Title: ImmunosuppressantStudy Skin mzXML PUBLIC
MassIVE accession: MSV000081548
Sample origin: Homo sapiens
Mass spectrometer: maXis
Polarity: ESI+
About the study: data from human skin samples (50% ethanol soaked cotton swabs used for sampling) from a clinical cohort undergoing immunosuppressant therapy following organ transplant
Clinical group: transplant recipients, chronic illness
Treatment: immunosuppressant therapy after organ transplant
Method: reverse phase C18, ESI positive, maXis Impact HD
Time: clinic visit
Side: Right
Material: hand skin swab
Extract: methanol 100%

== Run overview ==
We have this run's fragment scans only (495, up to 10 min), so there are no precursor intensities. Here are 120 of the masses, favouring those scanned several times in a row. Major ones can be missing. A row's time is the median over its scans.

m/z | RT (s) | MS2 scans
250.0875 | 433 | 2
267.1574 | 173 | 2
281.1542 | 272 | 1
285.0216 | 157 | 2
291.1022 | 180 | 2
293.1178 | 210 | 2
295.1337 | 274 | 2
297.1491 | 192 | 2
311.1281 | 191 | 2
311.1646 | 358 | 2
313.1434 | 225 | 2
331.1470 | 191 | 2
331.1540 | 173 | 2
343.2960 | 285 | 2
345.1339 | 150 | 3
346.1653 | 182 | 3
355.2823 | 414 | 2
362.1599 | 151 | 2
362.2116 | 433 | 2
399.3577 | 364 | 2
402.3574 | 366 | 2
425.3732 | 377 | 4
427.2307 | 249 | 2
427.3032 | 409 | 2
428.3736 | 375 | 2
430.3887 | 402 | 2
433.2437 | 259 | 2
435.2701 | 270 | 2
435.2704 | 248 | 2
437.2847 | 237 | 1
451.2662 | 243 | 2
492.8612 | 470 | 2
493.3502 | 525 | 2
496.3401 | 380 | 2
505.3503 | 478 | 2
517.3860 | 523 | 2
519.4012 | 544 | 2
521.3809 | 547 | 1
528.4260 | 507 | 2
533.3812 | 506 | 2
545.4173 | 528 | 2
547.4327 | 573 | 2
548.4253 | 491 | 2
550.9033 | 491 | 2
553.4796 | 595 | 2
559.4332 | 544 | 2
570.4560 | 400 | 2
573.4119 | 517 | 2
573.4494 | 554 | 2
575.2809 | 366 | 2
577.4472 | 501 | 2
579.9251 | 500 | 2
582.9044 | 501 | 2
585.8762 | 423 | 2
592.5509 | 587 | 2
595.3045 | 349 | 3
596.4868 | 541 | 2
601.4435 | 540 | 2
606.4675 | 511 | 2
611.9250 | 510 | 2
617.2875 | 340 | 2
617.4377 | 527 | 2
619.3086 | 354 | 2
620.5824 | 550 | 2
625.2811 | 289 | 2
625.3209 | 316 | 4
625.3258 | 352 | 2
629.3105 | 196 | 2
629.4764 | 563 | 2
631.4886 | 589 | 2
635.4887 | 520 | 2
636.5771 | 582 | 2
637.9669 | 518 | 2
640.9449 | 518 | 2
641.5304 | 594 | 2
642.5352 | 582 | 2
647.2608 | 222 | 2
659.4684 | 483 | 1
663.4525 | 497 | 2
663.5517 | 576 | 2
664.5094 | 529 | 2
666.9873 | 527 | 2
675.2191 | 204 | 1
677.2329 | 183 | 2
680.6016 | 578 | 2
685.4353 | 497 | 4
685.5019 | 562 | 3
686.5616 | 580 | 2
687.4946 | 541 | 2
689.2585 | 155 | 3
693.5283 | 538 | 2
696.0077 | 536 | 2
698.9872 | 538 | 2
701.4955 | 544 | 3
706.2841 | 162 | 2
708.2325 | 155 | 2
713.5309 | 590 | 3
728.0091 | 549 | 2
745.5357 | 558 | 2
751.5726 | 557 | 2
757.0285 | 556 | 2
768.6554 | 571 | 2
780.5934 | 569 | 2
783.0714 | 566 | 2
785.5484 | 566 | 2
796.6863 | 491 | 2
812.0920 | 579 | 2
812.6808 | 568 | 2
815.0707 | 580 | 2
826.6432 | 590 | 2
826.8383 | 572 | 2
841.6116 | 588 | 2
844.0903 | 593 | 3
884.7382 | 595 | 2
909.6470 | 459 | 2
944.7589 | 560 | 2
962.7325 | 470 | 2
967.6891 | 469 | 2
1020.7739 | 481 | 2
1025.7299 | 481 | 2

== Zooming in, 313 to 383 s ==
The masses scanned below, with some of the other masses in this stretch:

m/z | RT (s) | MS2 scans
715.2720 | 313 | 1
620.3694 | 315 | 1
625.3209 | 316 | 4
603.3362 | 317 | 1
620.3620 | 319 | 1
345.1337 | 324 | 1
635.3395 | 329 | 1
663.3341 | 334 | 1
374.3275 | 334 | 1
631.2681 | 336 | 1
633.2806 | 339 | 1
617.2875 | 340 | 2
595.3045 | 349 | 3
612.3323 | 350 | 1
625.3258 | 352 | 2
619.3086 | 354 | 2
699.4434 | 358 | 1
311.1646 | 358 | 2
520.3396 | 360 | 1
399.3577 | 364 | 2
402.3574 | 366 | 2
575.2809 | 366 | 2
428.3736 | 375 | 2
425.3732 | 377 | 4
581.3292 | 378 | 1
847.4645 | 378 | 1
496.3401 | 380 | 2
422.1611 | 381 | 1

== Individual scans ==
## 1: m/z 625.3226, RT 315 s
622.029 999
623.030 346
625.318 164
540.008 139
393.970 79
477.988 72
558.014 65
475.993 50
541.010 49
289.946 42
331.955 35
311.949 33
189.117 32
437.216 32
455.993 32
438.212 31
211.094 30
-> Tentative composition C30H50NaO12+. A better scan would help confirm this. Much of the strong signal is not assigned to this ion.

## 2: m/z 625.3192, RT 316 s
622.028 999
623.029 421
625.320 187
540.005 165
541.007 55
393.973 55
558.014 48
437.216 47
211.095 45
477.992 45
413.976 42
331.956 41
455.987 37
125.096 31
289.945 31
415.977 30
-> Tentative composition C30H50NaO12+. A better scan would help confirm this. Much of the strong signal is not assigned to this ion.

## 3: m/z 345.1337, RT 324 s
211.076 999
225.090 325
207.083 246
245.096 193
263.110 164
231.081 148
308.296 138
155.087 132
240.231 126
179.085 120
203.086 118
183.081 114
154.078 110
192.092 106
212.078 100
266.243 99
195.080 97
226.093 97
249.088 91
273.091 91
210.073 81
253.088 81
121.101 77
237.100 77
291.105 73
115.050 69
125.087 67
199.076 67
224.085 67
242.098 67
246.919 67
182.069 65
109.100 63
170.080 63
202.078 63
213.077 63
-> Ion C19H21O6+, likely [M+H]+ of C19H20O6; structure open. Estimated probability 0.80.
Assigned peaks:
m/z 273.091 C19H13O2+
m/z 245.096 C18H13O+
m/z 231.081 C17H11O+
m/z 225.090 C15H13O2+ (loss of C4H8O4)
m/z 213.077 C10H13O5+ (loss of C9H8O)
m/z 211.076 C14H11O2+ (loss of C5H10O4)
m/z 203.086 C16H11+
m/z 199.076 C13H11O2+ (loss of C6H10O4)
m/z 195.080 C14H11O+ (loss of C5H10O5)
m/z 183.081 C13H11O+ (loss of C6H10O5)
m/z 179.085 C14H11+ (loss of C5H10O6)
m/z 154.078 C12H10+•
m/z 121.101 C9H13+
m/z 109.100 C8H13+
Possible structures for C19H20O6 [M+H]+ (probability):
Carpinontriol A, O=C1CC(O)C(O)Cc2ccc(O)c(c2)-c2cc(ccc2O)CC1O, p=0.21
O=C1CC(O)Cc2ccc(O)c(c2)-c2cc(ccc2O)CC(O)C1O, p=0.07
COC(=O)Cc1ccc(Oc2cc(CC(=O)OC)ccc2OC)cc1, p=0.05
other, p=0.67

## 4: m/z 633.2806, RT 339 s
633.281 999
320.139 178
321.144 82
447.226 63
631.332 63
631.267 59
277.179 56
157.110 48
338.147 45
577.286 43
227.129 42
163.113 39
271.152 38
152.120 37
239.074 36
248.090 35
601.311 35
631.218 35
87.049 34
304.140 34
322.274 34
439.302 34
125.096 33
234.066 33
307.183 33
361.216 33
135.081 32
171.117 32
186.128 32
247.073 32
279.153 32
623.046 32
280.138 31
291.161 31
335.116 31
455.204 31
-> By mass alone: 171.117 C13H15+, 163.113 C11H15O+, 135.081 C9H11O+.

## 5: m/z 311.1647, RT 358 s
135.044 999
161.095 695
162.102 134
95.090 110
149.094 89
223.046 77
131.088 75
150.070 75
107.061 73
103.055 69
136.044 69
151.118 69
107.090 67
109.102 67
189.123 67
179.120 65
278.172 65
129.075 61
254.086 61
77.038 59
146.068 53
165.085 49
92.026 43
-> [M+H]+ of C20H22O3; best candidate, uncertain: Avobenzone, COc1ccc(C(=O)CC(=O)c2ccc(C(C)(C)C)cc2)cc1. A better scan would help confirm this. Estimated probability 0.52.
Assigned peaks:
m/z 161.095 C11H13O+ (loss of C9H10O2)
m/z 135.044 C8H7O2+ (loss of C12H16O)
m/z 109.102 C8H13+
m/z 103.055 C8H7+
m/z 77.038 C6H5+
Possible structures for C20H22O3 [M+H]+ (probability):
Avobenzone, COc1ccc(C(=O)CC(=O)c2ccc(C(C)(C)C)cc2)cc1, p=0.52
other, p=0.48

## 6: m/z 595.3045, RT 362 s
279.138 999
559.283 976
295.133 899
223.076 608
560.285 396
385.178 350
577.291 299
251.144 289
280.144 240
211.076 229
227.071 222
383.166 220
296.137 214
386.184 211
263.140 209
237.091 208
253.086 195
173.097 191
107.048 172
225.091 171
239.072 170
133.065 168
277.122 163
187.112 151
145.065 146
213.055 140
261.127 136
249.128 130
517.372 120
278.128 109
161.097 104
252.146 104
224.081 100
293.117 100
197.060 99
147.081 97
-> Precursor loses 2 H2O to 559.283. Formula candidates: C30H47N2O8S+, score 0.16.

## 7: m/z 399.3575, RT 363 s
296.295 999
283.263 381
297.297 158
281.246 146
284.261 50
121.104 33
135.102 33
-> Ion C23H47N2O3+, likely [M+H]+ of C23H46N2O3; structure open. A better scan would help confirm this. Estimated probability 0.82.
Assigned peaks:
m/z 296.295 C19H38NO+ (loss of C4H9NO2)
m/z 283.263 C18H35O2+ (loss of C5H12N2O)
m/z 281.246 C18H33O2+ (loss of C5H14N2O)
Possible structures for C23H46N2O3 [M+H]+ (probability):
pendecamaine, CCCCCCCCCCCCCCCC(=O)NCCC[N+](C)(C)CC(=O)[O-], p=0.37
other, p=0.63

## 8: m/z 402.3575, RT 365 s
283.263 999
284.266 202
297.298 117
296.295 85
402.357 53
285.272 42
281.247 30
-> Tentative composition C23H48NO4+. A better scan would help confirm this. Estimated probability 0.64.
Assigned peaks:
m/z 402.357 C23H48NO4+ (precursor)
m/z 296.295 C19H38NO+ (loss of C4H10O3)
m/z 283.263 C18H35O2+ (loss of C5H13NO2)

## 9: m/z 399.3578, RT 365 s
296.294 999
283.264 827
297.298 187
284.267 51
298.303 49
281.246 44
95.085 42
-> Likely pendecamaine, CCCCCCCCCCCCCCCC(=O)NCCC[N+](C)(C)CC(=O)[O-] or a close isomer (C23H46N2O3, [M+H]+). Estimated probability 0.81. Likely class: Carboxylic acids and derivatives.
Assigned peaks:
m/z 296.294 C19H38NO+ (loss of C4H9NO2)
m/z 283.264 C18H35O2+ (loss of C5H12N2O)
m/z 95.085 C7H11+

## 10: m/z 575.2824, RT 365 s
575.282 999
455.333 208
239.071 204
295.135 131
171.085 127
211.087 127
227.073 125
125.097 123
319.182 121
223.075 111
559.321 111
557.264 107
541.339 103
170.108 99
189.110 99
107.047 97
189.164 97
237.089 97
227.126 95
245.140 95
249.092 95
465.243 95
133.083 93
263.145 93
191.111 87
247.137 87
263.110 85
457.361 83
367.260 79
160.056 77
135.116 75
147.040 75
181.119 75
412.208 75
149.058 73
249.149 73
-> Tentative composition C29H44NaO10+. A better scan would help confirm this.

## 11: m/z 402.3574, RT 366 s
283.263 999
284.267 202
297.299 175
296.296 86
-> Tentative composition C23H48NO4+. A better scan would help confirm this. Estimated probability 0.68.
Assigned peaks:
m/z 296.296 C19H38NO+ (loss of C4H10O3)
m/z 283.263 C18H35O2+ (loss of C5H13NO2)

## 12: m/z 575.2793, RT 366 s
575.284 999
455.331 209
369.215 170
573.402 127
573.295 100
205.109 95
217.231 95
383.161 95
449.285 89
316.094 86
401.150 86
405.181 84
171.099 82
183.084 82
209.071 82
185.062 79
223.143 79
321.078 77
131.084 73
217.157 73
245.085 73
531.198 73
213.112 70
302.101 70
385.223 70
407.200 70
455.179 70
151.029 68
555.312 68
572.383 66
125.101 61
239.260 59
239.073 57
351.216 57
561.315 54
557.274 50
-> Tentative composition C29H44NaO10+. A better scan would help confirm this.

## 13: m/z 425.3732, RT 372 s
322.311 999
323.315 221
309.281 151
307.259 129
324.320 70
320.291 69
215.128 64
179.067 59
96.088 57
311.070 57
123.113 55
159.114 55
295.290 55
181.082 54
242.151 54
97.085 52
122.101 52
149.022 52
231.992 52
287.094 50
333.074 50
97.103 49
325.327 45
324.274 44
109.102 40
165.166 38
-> Ion C25H49N2O3+, likely [M+H]+ of C25H48N2O3; structure open. Estimated probability 0.80.
Assigned peaks:
m/z 322.311 C21H40NO+ (loss of C4H9NO2)
m/z 309.281 C20H37O2+ (loss of C5H12N2O)
m/z 109.102 C8H13+
Possible structures (probability):
CCCCCCCCC=CCCCCCCCC(=O)NCCC[N+](C)(C)CC(=O)[O-] as [M+H]+, p=0.22
CCCCCCCCC=CCCCCCCCC(=O)NCCC[N+](C)(C)CC(=O)O as [M]+, p=0.07
other, p=0.71

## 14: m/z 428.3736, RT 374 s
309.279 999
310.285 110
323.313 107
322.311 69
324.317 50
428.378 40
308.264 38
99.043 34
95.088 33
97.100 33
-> Tentative composition C25H50NO4+. A better scan would help confirm this. Estimated probability 0.85.
Assigned peaks:
m/z 428.378 C25H50NO4+ (precursor)
m/z 322.311 C21H40NO+ (loss of C4H10O3)
m/z 309.279 C20H37O2+ (loss of C5H13NO2)

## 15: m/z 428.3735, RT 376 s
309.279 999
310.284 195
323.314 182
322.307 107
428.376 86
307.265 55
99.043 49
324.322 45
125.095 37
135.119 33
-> The ion is C25H50NO4+. A better scan would help confirm this. Estimated probability 0.91.
Assigned peaks:
m/z 428.376 C25H50NO4+ (precursor)
m/z 309.279 C20H37O2+ (loss of C5H13NO2)
m/z 99.043 C5H7O2+

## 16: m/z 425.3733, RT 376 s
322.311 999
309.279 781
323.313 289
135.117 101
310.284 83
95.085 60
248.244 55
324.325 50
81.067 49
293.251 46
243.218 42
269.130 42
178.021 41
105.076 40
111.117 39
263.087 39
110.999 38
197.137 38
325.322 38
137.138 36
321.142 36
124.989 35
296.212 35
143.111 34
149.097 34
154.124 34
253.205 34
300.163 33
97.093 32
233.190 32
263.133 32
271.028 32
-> [M+H]+ of C25H48N2O3; a weak lead is CCCCCCCCC=CCCCCCCCC(=O)NCCC[N+](C)(C)CC(=O)[O-] or something close to it. Estimated probability 0.53.
Assigned peaks:
m/z 324.325 C21H42NO+ (loss of C4H7NO2)
m/z 322.311 C21H40NO+ (loss of C4H9NO2)
m/z 309.279 C20H37O2+ (loss of C5H12N2O)
m/z 135.117 C10H15+
m/z 95.085 C7H11+

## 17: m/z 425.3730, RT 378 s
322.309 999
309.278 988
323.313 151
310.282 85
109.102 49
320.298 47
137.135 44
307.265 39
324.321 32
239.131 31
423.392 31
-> Ion C25H49N2O3+, likely [M+H]+ of C25H48N2O3; structure open. A better scan would help confirm this. Estimated probability 0.74.
Assigned peaks:
m/z 322.309 C21H40NO+ (loss of C4H9NO2)
m/z 309.278 C20H37O2+ (loss of C5H12N2O)
m/z 109.102 C8H13+
Possible structures (probability):
CCCCCCCCC=CCCCCCCCC(=O)NCCC[N+](C)(C)CC(=O)[O-] as [M+H]+, p=0.28
CCCCCCCCC=CCCCCCCCC(=O)NCCC[N+](C)(C)CC(=O)O as [M]+, p=0.06
CCCCCCC=CCCCCCCCCCC(=O)NCCC[N+](C)(C)CC(=O)[O-] as [M+H]+, p=0.04
other, p=0.62

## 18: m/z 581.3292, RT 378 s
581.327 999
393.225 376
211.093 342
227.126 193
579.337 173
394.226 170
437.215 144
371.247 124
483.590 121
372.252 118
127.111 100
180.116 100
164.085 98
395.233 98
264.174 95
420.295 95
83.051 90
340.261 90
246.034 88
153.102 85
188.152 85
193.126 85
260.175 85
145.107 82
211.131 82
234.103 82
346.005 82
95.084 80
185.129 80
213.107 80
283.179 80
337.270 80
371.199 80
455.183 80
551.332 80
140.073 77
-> Tentative composition C29H50NaO10+. A better scan would help confirm this.

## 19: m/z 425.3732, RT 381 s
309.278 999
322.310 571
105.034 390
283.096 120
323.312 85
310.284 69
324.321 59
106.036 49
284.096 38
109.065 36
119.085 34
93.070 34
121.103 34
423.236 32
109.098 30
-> [M+H]+ of C25H48N2O3; a weak lead is CCCCCCCCC=CCCCCCCCC(=O)NCCC[N+](C)(C)CC(=O)[O-] or something close to it. Estimated probability 0.52.
Assigned peaks:
m/z 322.310 C21H40NO+ (loss of C4H9NO2)
m/z 309.278 C20H37O2+ (loss of C5H12N2O)
m/z 105.034 C7H5O+

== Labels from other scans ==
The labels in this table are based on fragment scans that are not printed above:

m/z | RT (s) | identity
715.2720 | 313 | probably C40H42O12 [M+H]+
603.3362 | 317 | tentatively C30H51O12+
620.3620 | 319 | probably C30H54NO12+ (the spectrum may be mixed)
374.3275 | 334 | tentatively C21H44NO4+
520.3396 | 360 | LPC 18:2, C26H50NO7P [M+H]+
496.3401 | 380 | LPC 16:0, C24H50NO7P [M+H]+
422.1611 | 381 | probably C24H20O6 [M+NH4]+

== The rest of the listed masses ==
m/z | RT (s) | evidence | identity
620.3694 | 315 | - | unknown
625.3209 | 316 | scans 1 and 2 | tentatively C30H50NaO12+ (the spectrum may be mixed)
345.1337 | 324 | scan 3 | probably C19H20O6 [M+H]+
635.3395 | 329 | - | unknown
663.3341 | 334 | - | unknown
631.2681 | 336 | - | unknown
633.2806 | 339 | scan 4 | unknown
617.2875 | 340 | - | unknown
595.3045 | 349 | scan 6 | unknown
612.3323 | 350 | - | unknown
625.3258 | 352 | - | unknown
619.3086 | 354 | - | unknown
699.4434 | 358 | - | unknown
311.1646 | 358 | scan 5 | tentatively Avobenzone, C20H22O3 [M+H]+
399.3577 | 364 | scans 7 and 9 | likely pendecamaine or an isomer, C23H46N2O3 [M+H]+, usually a lab contaminant
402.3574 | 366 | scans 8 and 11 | tentatively C23H48NO4+
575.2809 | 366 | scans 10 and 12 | tentatively C29H44NaO10+
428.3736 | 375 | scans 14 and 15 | tentatively C25H50NO4+
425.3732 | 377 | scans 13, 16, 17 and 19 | tentatively CCCCCCCCC=CCCCCCCCC(=O)NCCC[N+](C)(C)CC(=O)[O-] or an isomer, C25H48N2O3 [M+H]+, usually a lab contaminant
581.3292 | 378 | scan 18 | tentatively C29H50NaO10+
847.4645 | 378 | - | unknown